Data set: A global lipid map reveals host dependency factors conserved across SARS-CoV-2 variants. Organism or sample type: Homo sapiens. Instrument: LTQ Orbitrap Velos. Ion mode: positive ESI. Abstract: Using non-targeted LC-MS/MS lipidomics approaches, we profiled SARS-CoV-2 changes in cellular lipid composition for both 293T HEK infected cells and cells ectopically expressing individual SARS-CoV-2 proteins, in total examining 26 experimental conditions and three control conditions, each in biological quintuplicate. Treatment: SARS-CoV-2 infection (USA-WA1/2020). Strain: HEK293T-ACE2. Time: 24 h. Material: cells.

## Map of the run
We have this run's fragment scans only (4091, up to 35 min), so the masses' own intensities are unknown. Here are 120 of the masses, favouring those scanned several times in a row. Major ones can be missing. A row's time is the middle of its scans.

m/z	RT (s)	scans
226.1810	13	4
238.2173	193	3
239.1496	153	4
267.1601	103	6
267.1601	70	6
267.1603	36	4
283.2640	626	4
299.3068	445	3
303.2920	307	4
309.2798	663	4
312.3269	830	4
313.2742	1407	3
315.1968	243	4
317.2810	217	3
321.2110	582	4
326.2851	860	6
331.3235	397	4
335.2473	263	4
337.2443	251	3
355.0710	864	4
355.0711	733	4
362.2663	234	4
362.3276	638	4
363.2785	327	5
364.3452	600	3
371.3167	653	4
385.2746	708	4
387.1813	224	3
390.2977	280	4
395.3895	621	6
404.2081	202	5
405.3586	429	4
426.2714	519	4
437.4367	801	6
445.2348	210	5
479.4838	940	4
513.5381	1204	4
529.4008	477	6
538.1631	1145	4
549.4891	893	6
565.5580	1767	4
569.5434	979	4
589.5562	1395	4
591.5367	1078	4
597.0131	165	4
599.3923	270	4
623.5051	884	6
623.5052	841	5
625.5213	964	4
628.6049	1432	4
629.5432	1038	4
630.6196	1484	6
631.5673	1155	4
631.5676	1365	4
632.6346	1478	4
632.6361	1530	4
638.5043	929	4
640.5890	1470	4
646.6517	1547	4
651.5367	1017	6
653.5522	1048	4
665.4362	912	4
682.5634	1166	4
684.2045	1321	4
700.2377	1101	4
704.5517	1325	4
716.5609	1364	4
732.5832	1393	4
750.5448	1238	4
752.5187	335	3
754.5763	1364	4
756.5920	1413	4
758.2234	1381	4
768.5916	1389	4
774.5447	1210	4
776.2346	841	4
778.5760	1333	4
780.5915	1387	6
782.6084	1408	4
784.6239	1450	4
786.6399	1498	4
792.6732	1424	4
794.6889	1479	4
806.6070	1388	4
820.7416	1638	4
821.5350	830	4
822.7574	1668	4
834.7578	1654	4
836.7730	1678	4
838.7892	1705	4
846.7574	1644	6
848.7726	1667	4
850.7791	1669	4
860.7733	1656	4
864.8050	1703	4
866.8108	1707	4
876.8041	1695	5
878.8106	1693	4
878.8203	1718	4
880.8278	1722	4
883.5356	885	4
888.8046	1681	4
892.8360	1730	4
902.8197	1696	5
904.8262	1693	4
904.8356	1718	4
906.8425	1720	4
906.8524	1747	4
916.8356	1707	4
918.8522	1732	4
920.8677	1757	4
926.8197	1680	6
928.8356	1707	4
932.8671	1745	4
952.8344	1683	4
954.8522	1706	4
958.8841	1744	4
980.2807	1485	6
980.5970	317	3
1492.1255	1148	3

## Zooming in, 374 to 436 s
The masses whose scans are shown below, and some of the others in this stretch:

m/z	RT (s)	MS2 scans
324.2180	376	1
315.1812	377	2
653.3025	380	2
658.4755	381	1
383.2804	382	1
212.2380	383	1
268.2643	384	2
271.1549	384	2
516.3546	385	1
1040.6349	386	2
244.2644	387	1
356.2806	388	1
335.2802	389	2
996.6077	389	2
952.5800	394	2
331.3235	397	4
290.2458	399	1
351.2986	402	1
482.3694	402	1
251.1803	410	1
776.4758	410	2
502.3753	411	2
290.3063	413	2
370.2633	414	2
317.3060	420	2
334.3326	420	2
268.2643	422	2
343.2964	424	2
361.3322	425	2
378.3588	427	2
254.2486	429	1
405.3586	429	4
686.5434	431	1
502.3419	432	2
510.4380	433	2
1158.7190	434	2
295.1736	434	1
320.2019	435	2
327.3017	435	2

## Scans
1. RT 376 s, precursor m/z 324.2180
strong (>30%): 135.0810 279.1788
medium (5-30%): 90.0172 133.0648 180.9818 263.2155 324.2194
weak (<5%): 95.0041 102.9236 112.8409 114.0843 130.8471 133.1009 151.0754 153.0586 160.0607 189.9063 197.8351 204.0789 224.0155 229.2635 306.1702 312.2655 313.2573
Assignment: Tentative composition C18H30NO4+. Confidence 0.78.
Assigned peaks: 324.2194 precursor; 151.0754 C9H11O2+; 135.0810 C9H11O+; 133.0648 C9H9O+

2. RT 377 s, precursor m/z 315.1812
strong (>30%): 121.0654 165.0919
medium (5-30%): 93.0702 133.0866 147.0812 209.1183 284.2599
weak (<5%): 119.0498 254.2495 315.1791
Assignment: Composition C16H27O6+; not identified further. Confidence 0.99.
Assigned peaks: 315.1791 precursor; 209.1183 C12H17O3+; 165.0919 C10H13O2+; 147.0812 C10H11O+; 133.0866 C6H13O3+; 121.0654 C8H9O+; 93.0702 C7H9+

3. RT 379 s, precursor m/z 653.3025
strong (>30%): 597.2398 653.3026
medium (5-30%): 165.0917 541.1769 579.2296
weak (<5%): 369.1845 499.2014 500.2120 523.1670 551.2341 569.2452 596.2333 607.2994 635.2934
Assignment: Precursor loses C4H8 to 597.2398. Formula candidates: C29H49O16+ 0.82. If right, neutral C29H48O16, [M+H]+. If C29H49O16+: fragments: 597.2398 C25H41O16+, 579.2296 C25H39O15+, 551.2341 C24H39O14+, 541.1769 C21H33O16+, 523.1670 C21H31O15+, 165.0917 C10H13O2+.

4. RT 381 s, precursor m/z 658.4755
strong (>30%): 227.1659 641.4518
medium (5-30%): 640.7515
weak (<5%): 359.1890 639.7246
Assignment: Precursor loses NH3 to 641.4518.

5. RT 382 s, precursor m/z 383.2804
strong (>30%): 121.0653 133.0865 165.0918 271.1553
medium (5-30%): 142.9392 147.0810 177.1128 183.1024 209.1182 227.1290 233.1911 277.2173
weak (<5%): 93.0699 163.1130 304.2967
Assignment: [M+H]+ of C22H38O5, probably Triton X-45(n=4), CC(C)(C)CC(C)(C)c1ccc(OCCOCCOCCOCCO)cc1. Confidence 0.75. Likely class: Benzene and substituted derivatives.
Assigned peaks: 277.2173 C18H29O2+ from *CCOCCOc1ccc(C(C)(C)CC(C)(C)C)cc1; 271.1553 C14H23O5+ from *c1ccc(OCCOCCOCCOCCO)cc1; 233.1911 C16H25O+ from *CCOc1ccc(C(C)(C)CC(C)(C)C)cc1; 227.1290 C12H19O4+; 209.1182 C12H17O3+; 183.1024 C10H15O3+; 165.0918 C10H13O2+; 147.0810 C10H11O+; 121.0653 C8H9O+
Structure candidates for C22H38O5 [M+H]+, most likely first: 0.75 Triton X-45(n=4), CC(C)(C)CC(C)(C)c1ccc(OCCOCCOCCOCCO)cc1; 0.25 something else

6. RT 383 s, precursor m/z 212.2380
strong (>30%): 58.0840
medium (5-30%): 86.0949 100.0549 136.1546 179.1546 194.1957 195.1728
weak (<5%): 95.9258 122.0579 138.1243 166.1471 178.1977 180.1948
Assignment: Tentative composition C14H30N+. Possibly formed in the source. Some main peaks are unassigned, so the spectrum may be mixed.

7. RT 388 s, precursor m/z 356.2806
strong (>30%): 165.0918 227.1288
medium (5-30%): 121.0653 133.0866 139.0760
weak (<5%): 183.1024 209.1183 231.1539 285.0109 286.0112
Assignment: Composition C20H38NO4+; not identified further. Confidence 1.00. Likely class: Benzene and substituted derivatives.
Assigned peaks: 227.1288 C12H19O4+; 165.0918 C10H13O2+; 139.0760 C8H11O2+; 121.0653 C8H9O+

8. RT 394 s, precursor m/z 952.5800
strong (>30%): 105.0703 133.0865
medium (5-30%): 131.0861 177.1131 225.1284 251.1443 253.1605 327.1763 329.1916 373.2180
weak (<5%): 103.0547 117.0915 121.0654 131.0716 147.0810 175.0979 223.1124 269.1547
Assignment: By mass alone: 133.0865 C6H13O3+, 131.0861 C10H11+, 105.0703 C8H9+. Possible markers: 133.0865 (polyethylene glycol unit).

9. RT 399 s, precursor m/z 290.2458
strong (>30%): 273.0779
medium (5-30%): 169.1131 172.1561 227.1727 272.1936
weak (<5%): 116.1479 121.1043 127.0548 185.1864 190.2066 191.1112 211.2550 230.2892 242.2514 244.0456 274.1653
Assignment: Tentative composition C17H33NNaO+. Another ion of the same compound would help confirm this. Some main peaks are unassigned, so the spectrum may be mixed.

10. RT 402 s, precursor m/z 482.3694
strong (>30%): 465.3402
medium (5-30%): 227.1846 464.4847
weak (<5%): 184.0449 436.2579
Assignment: Formula candidates: C28H52NO3S+ 0.31.

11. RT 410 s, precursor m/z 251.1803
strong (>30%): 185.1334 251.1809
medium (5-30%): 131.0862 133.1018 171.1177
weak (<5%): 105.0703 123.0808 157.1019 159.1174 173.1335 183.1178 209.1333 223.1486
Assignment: Composition C19H23+; not identified further. Confidence 0.91.
Assigned peaks: 251.1809 precursor; 209.1333 C16H17+; 185.1334 C14H17+; 183.1178 C14H15+; 171.1177 C13H15+; 159.1174 C12H15+; 133.1018 C10H13+; 131.0862 C10H11+; 105.0703 C8H9+

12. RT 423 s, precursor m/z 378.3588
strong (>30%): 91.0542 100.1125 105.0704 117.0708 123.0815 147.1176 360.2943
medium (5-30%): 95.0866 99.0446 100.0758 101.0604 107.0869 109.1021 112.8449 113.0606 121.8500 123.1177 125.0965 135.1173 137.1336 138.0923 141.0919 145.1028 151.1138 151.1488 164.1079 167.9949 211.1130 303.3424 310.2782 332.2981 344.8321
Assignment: Composition C21H48NO4+; not identified further. Another ion of the same compound would help confirm this. Confidence 0.94.
Assigned peaks: 151.1488 C11H19+; 147.1176 C11H15+; 141.0919 C8H13O2+; 137.1336 C10H17+; 135.1173 C10H15+; 125.0965 C8H13O+; 123.1177 C9H15+; 123.0815 C8H11O+; 113.0606 C6H9O2+; 109.1021 C8H13+; 107.0869 C8H11+; 105.0704 C8H9+; 101.0604 C5H9O2+; 99.0446 C5H7O2+; 95.0866 C7H11+; 91.0542 C7H7+

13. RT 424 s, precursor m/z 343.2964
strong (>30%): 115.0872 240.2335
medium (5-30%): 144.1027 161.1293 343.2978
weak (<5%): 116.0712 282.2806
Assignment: Composition C19H39N2O3+; not identified further. Confidence 1.00. Likely class: Carboxylic acids and derivatives.
Assigned peaks: 343.2978 precursor; 240.2335 C15H30NO+; 161.1293 C7H17N2O2+; 144.1027 C7H14NO2+; 115.0872 C5H11N2O+

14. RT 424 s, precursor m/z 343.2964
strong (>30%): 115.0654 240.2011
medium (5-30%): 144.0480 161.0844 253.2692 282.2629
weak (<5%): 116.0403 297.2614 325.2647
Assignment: Composition C19H39N2O3+; not identified further. A better scan would help confirm this. Some main peaks are unassigned, so the spectrum may be mixed.

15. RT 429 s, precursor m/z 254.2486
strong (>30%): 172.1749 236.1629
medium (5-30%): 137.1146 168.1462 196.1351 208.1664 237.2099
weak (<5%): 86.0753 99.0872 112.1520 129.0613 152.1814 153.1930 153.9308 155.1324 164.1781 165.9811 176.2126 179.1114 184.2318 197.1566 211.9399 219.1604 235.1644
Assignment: Tentative composition C16H32NO+. Some main peaks are unassigned, so the spectrum may be mixed.

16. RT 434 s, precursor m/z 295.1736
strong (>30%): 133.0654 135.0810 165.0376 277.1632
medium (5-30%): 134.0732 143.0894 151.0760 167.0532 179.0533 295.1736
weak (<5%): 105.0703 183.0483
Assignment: Tentative composition C17H27O2S+. Confidence 0.79.
Assigned peaks: 295.1736 precursor; 277.1632 C17H25OS+; 179.0533 C10H11OS+; 167.0532 C9H11OS+; 165.0376 C9H9OS+; 151.0760 C9H11O2+; 143.0894 C8H15S+; 135.0810 C9H11O+; 134.0732 C9H10O+•; 133.0654 C9H9O+

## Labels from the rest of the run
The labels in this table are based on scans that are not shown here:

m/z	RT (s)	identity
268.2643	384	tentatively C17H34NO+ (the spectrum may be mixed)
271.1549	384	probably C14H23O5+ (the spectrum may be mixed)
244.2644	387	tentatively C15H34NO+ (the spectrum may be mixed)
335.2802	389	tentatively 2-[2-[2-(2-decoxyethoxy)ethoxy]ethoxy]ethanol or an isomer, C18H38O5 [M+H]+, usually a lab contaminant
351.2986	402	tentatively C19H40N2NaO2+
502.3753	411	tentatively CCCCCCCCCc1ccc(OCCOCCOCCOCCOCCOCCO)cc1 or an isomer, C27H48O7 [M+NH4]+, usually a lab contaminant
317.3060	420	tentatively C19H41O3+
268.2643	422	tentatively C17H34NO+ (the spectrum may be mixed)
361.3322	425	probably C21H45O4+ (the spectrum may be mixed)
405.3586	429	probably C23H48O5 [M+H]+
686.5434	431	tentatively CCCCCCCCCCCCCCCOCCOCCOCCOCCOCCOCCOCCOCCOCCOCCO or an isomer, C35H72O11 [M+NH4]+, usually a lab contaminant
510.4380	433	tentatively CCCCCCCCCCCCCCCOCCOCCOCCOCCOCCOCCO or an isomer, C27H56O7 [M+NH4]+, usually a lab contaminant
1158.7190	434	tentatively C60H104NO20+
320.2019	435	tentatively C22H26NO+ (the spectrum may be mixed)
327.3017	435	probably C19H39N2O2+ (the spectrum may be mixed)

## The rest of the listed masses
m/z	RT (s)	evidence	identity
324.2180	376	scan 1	tentatively C18H30NO4+
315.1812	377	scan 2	C16H27O6+
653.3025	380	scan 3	unassigned
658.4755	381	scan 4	unassigned
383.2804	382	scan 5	likely Triton X-45(n=4), C22H38O5 [M+H]+, usually a lab contaminant
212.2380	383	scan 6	tentatively C14H30N+ (the spectrum may be mixed)
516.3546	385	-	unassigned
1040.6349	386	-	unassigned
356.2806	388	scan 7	C20H38NO4+, in a PEG-type series, so probably a contaminant
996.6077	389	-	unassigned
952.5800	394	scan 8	unassigned
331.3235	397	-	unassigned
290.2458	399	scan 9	tentatively C17H33NNaO+ (the spectrum may be mixed)
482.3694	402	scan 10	unassigned
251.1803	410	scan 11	C19H23+
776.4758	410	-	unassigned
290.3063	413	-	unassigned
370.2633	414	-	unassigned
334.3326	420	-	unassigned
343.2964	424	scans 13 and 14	C19H39N2O3+
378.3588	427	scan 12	probably C21H48NO4+
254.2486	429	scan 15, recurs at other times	tentatively C16H32NO+ (the spectrum may be mixed) (perhaps background, or a peak's tail)
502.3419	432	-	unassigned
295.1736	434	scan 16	tentatively C17H27O2S+